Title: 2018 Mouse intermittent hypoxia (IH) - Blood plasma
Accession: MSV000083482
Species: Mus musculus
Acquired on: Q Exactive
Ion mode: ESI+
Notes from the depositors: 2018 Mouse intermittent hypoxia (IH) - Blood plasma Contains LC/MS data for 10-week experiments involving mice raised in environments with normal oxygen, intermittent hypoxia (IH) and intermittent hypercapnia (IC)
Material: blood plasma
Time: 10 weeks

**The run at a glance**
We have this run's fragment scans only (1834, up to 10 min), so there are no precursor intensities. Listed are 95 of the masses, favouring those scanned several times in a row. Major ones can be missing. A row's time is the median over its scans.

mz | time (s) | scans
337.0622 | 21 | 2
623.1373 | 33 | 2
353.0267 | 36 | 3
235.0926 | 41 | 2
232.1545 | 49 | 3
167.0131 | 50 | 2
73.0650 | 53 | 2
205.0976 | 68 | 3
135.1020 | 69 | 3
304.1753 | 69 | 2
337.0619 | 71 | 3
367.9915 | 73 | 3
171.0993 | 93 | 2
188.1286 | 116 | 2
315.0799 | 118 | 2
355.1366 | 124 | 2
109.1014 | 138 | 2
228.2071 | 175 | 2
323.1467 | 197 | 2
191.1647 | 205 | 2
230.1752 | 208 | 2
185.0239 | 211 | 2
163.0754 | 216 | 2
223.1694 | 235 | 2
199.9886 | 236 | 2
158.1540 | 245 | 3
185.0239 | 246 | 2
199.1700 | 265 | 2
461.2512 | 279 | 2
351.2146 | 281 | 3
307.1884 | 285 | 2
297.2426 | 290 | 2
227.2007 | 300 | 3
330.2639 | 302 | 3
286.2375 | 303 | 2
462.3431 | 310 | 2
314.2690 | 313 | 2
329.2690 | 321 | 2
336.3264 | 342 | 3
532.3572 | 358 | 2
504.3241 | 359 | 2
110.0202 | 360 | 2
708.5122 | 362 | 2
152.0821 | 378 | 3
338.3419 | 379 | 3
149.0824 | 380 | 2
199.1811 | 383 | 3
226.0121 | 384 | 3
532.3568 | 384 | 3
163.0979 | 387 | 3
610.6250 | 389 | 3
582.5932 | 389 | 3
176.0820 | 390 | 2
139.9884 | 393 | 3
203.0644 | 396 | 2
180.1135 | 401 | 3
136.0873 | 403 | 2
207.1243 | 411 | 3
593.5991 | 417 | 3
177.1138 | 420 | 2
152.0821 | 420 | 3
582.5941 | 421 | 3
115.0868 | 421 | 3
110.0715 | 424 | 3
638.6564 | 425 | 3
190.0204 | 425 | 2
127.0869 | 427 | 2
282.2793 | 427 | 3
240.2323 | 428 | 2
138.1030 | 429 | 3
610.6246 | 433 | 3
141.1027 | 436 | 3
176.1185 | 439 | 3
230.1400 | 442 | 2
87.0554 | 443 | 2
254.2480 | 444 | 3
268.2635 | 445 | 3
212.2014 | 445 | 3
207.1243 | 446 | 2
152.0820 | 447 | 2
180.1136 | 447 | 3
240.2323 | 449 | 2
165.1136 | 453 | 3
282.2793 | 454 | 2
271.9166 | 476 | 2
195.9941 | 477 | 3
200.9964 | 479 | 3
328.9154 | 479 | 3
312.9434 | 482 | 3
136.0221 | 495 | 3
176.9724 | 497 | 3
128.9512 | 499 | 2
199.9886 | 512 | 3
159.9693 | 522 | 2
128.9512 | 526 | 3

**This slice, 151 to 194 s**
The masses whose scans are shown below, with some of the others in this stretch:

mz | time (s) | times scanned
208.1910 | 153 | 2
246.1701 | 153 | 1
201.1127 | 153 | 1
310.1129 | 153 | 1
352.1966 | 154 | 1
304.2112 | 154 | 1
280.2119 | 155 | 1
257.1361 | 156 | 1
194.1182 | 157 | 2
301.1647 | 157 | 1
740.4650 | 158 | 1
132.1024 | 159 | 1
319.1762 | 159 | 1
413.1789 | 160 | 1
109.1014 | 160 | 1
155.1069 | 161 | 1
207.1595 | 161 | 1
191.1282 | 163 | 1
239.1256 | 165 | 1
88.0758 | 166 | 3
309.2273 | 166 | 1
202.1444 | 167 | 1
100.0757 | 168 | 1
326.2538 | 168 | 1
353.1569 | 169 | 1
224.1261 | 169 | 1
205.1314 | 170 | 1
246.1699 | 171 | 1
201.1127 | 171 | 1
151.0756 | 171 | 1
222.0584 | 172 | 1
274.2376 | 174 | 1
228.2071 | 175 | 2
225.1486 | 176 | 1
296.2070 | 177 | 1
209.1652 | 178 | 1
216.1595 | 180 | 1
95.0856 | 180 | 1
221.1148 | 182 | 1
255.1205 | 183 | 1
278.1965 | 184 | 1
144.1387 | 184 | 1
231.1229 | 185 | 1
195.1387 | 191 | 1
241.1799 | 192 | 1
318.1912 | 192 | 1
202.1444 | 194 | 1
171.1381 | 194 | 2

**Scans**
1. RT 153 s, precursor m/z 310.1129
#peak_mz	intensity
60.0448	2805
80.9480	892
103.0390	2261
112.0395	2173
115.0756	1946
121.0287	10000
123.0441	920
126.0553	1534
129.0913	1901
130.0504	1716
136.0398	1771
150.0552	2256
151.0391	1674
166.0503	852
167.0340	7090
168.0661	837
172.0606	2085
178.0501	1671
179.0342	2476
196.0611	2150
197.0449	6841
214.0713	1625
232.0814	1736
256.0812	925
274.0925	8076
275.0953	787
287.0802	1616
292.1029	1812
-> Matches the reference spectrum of N-acetylneuraminate. Formula C11H19NO9, ion [M+H]+, structure CC(O)=NC1C(O)CC(O)(C(=O)O)OC1C(O)C(O)CO. The isomer Aceneuramic acid (CC(=O)NC(C(O)CC(=O)C(=O)O)C(O)C(O)C(O)CO) fits about as well. Class: Organic oxygen compounds > Organooxygen compounds.
Annotated peaks: 60.0448 = C2H6NO+; 103.0390 = C4H7O3+; 112.0395 = C5H6NO2+; 121.0287 = C7H5O2+; 123.0441 = C7H7O2+; 126.0553 = C6H8NO2+; 130.0504 = C5H8NO3+; 136.0398 = C7H6NO2+; 150.0552 = C8H8NO2+; 151.0391 = C8H7O3+; 166.0503 = C8H8NO3+; 167.0340 = C8H7O4+; 168.0661 = C8H10NO3+; 172.0606 = C7H10NO4+; 178.0501 = C9H8NO3+; 179.0342 = C9H7O4+; 196.0611 = C9H10NO4+; 197.0449 = C9H9O5+; 214.0713 = C9H12NO5+; 232.0814 = C9H14NO6+; 256.0812 = C11H14NO6+; 274.0925 = C11H16NO7+; 292.1029 = C11H18NO8+

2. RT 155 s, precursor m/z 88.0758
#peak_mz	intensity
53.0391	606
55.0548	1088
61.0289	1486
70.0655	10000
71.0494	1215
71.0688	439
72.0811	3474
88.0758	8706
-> Likely formula C4H9NO ([M+H]+, ion C4H10NO+). Confidence 0.94.
Candidates for C4H9NO [M+H]+, with the chance of each: 39% Isobutyramide, CC(C)C(N)=O; 5% 3-aminobutan-2-one, CC(=O)C(C)N; 56% something else
Annotated peaks: 53.0391 = C4H5+; 70.0655 = C4H8N+; 71.0494 = C4H7O+; 88.0758 = C4H10NO+ precursor

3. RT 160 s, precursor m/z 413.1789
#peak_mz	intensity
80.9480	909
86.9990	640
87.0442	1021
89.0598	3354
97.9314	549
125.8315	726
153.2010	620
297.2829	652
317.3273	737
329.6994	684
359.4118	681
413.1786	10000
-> By mass alone: 89.0598 C4H9O2+, 87.0442 C4H7O2+. Commonly read as 89.0598 (polyethylene glycol unit), though other structures fit. No confident formula. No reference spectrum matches.

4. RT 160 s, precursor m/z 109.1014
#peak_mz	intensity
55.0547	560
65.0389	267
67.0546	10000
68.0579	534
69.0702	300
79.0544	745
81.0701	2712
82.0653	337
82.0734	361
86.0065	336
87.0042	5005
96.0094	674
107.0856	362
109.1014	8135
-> The ion is C8H13+. Confidence 1.00.
Annotated peaks: 55.0547 = C4H7+; 67.0546 = C5H7+; 79.0544 = C6H7+; 81.0701 = C6H9+; 109.1014 = C8H13+ precursor

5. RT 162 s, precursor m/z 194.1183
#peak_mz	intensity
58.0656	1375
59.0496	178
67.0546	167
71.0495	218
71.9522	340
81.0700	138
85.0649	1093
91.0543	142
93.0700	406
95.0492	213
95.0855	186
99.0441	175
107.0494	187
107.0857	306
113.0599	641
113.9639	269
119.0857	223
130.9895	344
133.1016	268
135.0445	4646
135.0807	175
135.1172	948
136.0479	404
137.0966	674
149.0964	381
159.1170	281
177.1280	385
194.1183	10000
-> The ion is C11H16NO2+. Confidence 1.00.
Annotated peaks: 58.0656 = C3H8N+; 71.0495 = C4H7O+; 85.0649 = C5H9O+; 93.0700 = C7H9+; 95.0492 = C6H7O+; 95.0855 = C7H11+; 107.0494 = C7H7O+; 107.0857 = C8H11+; 113.0599 = C6H9O2+; 119.0857 = C9H11+; 133.1016 = C10H13+; 135.0445 = C8H7O2+; 135.1172 = C10H15+; 137.0966 = C9H13O+; 149.0964 = C10H13O+; 194.1183 = C11H16NO2+ precursor

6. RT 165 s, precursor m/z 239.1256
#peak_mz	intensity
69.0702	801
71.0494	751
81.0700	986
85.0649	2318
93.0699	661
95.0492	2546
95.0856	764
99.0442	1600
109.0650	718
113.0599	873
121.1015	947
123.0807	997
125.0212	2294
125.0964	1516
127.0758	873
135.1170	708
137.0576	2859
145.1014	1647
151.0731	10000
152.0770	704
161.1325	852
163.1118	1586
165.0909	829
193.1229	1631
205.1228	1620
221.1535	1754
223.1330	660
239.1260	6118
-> Likely formula C11H20O4 ([M+Na]+, ion C11H20NaO4+). Confidence 0.93.
Annotated peaks: 69.0702 = C5H9+; 71.0494 = C4H7O+; 81.0700 = C6H9+; 85.0649 = C5H9O+; 93.0699 = C7H9+; 95.0492 = C6H7O+; 95.0856 = C7H11+; 99.0442 = C5H7O2+; 109.0650 = C7H9O+; 113.0599 = C6H9O2+; 121.1015 = C9H13+; 123.0807 = C8H11O+; 125.0212 = C4H6NaO3+; 125.0964 = C8H13O+; 127.0758 = C7H11O2+; 135.1170 = C10H15+; 137.0576 = C6H10NaO2+; 145.1014 = C11H13+; 151.0731 = C7H12NaO2+; 163.1118 = C11H15O+; 165.0909 = C10H13O2+; 239.1260 = C11H20NaO4+ precursor

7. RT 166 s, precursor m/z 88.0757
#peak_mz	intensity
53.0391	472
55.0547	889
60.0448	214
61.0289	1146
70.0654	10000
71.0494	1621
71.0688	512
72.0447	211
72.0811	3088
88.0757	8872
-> Likely formula C4H9NO ([M+H]+, ion C4H10NO+). Confidence 0.94.
Candidates for C4H9NO [M+H]+, with the chance of each: 38% Isobutyramide, CC(C)C(N)=O; 5% 3-aminobutan-2-one, CC(=O)C(C)N; 57% something else
Annotated peaks: 53.0391 = C4H5+; 70.0654 = C4H8N+; 71.0494 = C4H7O+; 88.0757 = C4H10NO+ precursor

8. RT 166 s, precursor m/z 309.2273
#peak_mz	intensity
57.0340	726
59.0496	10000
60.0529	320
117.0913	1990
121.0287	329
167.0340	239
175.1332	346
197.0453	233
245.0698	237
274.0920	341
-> The ion is C15H33O6+. Confidence 1.00. Class: Organooxygen compounds.
Annotated peaks: 57.0340 = C3H5O+; 59.0496 = C3H7O+; 117.0913 = C6H13O2+

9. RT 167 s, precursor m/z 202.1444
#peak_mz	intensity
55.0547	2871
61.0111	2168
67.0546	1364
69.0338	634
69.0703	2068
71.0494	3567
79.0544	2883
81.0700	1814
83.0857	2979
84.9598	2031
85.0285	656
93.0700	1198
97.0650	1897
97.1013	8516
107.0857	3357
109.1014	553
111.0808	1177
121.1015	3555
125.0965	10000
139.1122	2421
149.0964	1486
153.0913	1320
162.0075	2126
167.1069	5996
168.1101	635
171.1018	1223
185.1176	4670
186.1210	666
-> Likely formula C10H16O3 ([M+NH4]+, ion C10H20NO3+). Confidence 0.98.
Annotated peaks: 55.0547 = C4H7+; 67.0546 = C5H7+; 69.0338 = C4H5O+; 69.0703 = C5H9+; 71.0494 = C4H7O+; 79.0544 = C6H7+; 81.0700 = C6H9+; 83.0857 = C6H11+; 85.0285 = C4H5O2+; 93.0700 = C7H9+; 97.0650 = C6H9O+; 97.1013 = C7H13+; 107.0857 = C8H11+; 109.1014 = C8H13+; 111.0808 = C7H11O+; 121.1015 = C9H13+; 125.0965 = C8H13O+; 139.1122 = C9H15O+; 149.0964 = C10H13O+; 153.0913 = C9H13O2+; 167.1069 = C10H15O2+; 171.1018 = C9H15O3+; 185.1176 = C10H17O3+

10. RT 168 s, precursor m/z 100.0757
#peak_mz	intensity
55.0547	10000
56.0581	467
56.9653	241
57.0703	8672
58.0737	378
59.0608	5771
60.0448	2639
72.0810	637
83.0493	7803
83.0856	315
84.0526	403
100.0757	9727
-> The ion is C5H10NO+. Confidence 1.00.
Annotated peaks: 55.0547 = C4H7+; 57.0703 = C4H9+; 60.0448 = C2H6NO+; 72.0810 = C4H10N+; 83.0493 = C5H7O+; 100.0757 = C5H10NO+ precursor

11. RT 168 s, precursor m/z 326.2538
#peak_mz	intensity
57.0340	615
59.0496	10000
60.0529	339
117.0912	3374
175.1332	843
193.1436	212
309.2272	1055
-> [M+NH4]+ of C15H32O6, probably PPG (5), CC(O)COC(C)COC(C)COC(C)COC(C)CO. Confidence 0.71. Class: Organooxygen compounds.
Candidates for C15H32O6 [M+NH4]+, with the chance of each: 71% PPG (5), CC(O)COC(C)COC(C)COC(C)COC(C)CO; 9% OCCCOCCCOCCCOCCCOCCCO; 3% CC(O)COCC(C)OC(C)COCC(C)OC(C)CO; 17% something else
Annotated peaks: 57.0340 = C3H5O+; 59.0496 = C3H7O+; 117.0912 = C6H13O2+; 175.1332 = C9H19O3+; 309.2272 = C15H33O6+

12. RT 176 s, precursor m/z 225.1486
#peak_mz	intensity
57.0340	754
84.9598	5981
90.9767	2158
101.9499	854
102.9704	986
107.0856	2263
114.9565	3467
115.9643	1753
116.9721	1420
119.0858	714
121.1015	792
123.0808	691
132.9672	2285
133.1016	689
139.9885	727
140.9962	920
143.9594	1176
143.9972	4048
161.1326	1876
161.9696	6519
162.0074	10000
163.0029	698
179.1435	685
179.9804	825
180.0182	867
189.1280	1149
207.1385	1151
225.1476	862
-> Tentative composition C13H21O3+. The call may need more than this one scan. Some main peaks are unassigned, so the spectrum may be mixed.

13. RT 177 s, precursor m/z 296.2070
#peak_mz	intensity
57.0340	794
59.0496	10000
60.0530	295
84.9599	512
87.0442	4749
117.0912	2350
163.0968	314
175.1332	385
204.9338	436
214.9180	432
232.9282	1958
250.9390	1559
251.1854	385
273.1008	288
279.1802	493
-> Likely formula C13H26O6 ([M+NH4]+, ion C13H30NO6+). Confidence 0.99.
Candidates for C13H26O6 [M+NH4]+, with the chance of each: 9% CC(COC(C)COC(C)COC(C)CO)OC=O (in silico); 6% CC(O)COC(C)COC(C)COC(C)COC=O (in silico); 85% something else
Annotated peaks: 57.0340 = C3H5O+; 59.0496 = C3H7O+; 87.0442 = C4H7O2+; 117.0912 = C6H13O2+; 279.1802 = C13H27O6+

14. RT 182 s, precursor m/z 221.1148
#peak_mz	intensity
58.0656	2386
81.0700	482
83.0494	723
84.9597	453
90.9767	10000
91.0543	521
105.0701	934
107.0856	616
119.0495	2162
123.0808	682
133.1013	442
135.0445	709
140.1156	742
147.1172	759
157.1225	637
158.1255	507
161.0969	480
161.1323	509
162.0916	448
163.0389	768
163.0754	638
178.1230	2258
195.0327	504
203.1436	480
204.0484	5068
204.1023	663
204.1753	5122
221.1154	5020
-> The ion is C11H18NaO3+. This ion alone may not settle the call. Some main peaks are unassigned, so the spectrum may be mixed.

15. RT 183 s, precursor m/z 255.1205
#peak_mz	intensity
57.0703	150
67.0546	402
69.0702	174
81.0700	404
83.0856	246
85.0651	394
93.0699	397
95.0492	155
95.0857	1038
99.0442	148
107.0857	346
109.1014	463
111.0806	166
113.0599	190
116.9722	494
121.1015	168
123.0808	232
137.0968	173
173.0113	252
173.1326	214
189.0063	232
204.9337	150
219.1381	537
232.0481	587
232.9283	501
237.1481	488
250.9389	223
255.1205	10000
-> The ion is C11H20NaO5+. This ion alone may not settle the call. Confidence 0.96.
Annotated peaks: 57.0703 = C4H9+; 67.0546 = C5H7+; 69.0702 = C5H9+; 81.0700 = C6H9+; 83.0856 = C6H11+; 85.0651 = C5H9O+; 93.0699 = C7H9+; 95.0492 = C6H7O+; 95.0857 = C7H11+; 99.0442 = C5H7O2+; 107.0857 = C8H11+; 109.1014 = C8H13+; 111.0806 = C7H11O+; 113.0599 = C6H9O2+; 121.1015 = C9H13+; 123.0808 = C8H11O+; 137.0968 = C9H13O+; 255.1205 = C11H20NaO5+ precursor

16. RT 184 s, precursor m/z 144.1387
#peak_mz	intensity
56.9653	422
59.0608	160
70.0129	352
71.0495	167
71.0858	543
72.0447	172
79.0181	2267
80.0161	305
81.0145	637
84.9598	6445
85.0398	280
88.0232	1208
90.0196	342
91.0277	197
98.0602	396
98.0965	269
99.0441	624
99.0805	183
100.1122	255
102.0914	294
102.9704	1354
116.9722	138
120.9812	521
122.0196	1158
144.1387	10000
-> Tentative composition C8H18NO+.

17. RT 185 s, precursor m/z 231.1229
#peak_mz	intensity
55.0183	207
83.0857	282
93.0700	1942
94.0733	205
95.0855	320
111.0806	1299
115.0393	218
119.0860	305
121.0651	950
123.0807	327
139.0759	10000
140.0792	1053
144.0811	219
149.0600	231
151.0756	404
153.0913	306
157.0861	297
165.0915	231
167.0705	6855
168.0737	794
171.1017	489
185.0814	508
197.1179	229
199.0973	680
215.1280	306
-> Likely formula C11H18O5 ([M+H]+, ion C11H19O5+). Confidence 0.97.
Candidates for C11H18O5 [M+H]+, with the chance of each: 18% dimethyl 4-oxononanedioate, COC(=O)CCCCC(=O)CCC(=O)OC; 82% something else
Annotated peaks: 93.0700 = C7H9+; 111.0806 = C7H11O+; 121.0651 = C8H9O+; 139.0759 = C8H11O2+; 151.0756 = C9H11O2+; 167.0705 = C9H11O3+; 171.1017 = C9H15O3+; 185.0814 = C9H13O4+; 199.0973 = C10H15O4+

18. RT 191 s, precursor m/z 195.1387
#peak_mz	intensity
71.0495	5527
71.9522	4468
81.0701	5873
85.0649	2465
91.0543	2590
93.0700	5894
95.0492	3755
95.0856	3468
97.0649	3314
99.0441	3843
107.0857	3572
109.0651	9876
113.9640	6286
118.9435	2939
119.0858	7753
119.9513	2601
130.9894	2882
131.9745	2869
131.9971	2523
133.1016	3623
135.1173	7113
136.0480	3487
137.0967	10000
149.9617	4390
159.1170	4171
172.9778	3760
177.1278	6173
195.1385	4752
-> The ion is C12H19O2+. Confidence 0.92.
Annotated peaks: 71.0495 = C4H7O+; 81.0701 = C6H9+; 85.0649 = C5H9O+; 91.0543 = C7H7+; 93.0700 = C7H9+; 95.0492 = C6H7O+; 95.0856 = C7H11+; 97.0649 = C6H9O+; 99.0441 = C5H7O2+; 107.0857 = C8H11+; 109.0651 = C7H9O+; 119.0858 = C9H11+; 133.1016 = C10H13+; 135.1173 = C10H15+; 137.0967 = C9H13O+; 159.1170 = C12H15+; 177.1278 = C12H17O+; 195.1385 = C12H19O2+ precursor

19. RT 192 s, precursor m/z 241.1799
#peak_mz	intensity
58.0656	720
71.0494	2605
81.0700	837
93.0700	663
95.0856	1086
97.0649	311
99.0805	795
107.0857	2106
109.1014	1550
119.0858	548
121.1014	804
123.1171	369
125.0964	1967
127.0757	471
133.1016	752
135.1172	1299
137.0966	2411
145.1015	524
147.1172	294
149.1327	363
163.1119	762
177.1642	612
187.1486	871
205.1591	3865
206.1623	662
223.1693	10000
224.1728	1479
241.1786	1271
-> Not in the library, but it fragments like FA 18:2;O offset by -56.0626 = -C4H8. 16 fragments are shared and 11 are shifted. Formula C14H24O3, [M+H]+. The scaffold is a hypothesis.
Annotated peaks: 71.0494 = C4H7O+; 81.0700 = C6H9+; 93.0700 = C7H9+; 95.0856 = C7H11+; 97.0649 = C6H9O+; 99.0805 = C6H11O+; 107.0857 = C8H11+; 109.1014 = C8H13+; 119.0858 = C9H11+; 121.1014 = C9H13+; 123.1171 = C9H15+; 125.0964 = C8H13O+; 135.1172 = C10H15+; 145.1015 = C11H13+; 147.1172 = C11H15+; 149.1327 = C11H17+; 163.1119 = C11H15O+; 177.1642 = C13H21+; 187.1486 = C14H19+; 205.1591 = C14H21O+; 223.1693 = C14H23O2+; 241.1786 = C14H25O3+ precursor

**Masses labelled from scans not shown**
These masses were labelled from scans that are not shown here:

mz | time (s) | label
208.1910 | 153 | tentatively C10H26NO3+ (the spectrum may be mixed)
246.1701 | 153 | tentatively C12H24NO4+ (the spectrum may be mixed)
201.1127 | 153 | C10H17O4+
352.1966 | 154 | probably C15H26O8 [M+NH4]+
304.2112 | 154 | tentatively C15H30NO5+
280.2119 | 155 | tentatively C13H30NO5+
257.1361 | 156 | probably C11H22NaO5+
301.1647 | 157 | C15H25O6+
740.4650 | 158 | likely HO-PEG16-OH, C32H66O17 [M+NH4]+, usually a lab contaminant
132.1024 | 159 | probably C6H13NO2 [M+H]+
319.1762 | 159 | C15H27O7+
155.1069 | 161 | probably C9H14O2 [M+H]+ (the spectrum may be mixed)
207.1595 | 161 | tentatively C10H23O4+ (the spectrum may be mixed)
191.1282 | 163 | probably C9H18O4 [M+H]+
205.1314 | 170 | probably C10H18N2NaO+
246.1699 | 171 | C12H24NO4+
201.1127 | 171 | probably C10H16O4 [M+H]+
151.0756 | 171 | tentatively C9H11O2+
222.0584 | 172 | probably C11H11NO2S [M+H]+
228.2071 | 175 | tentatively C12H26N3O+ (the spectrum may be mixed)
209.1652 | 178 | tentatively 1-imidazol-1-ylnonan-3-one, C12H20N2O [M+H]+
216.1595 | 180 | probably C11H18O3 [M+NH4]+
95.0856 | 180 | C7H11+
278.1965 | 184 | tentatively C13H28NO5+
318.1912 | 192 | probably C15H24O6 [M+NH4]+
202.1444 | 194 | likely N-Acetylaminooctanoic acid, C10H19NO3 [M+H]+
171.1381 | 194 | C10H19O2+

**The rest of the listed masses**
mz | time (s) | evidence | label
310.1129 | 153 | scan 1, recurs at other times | putatively N-acetylneuraminate or an isomer, C11H19NO9 [M+H]+ (perhaps background, or a peak's tail)
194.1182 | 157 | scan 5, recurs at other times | C11H16NO2+ (perhaps background, or a peak's tail)
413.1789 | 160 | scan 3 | unlabelled
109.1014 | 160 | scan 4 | C8H13+
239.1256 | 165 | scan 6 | probably C11H20O4 [M+Na]+
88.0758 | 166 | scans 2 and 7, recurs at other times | probably C4H9NO [M+H]+ (perhaps background, or a peak's tail)
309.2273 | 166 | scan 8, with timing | probably [M+H]+ of the molecule that gives 326.2538 (likely PPG (5)), usually a lab contaminant
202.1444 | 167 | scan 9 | probably C10H16O3 [M+NH4]+
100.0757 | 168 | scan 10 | C5H10NO+
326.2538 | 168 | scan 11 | likely PPG (5), C15H32O6 [M+NH4]+, usually a lab contaminant
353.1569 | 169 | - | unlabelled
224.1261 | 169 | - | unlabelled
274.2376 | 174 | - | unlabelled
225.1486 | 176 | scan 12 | tentatively C13H21O3+ (the spectrum may be mixed)
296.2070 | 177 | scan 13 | probably C13H26O6 [M+NH4]+
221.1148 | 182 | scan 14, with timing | probably [M+Na]+ of the molecule that gives 216.1595 (C11H18O3)
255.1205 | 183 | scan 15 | probably C11H20NaO5+
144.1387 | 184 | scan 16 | tentatively C8H18NO+
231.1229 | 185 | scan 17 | probably C11H18O5 [M+H]+
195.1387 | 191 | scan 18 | C12H19O2+
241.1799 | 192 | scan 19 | probably C14H24O3 [M+H]+

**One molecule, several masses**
- At 168 s, 2 masses probably come from one molecule, likely PPG (5) (C15H32O6), usually a lab contaminant: 326.2538 [M+NH4]+ and 309.2273 [M+H]+.
- At 180 s, 2 masses probably come from one molecule, C11H18O3: 216.1595 [M+NH4]+ and 221.1148 [M+Na]+.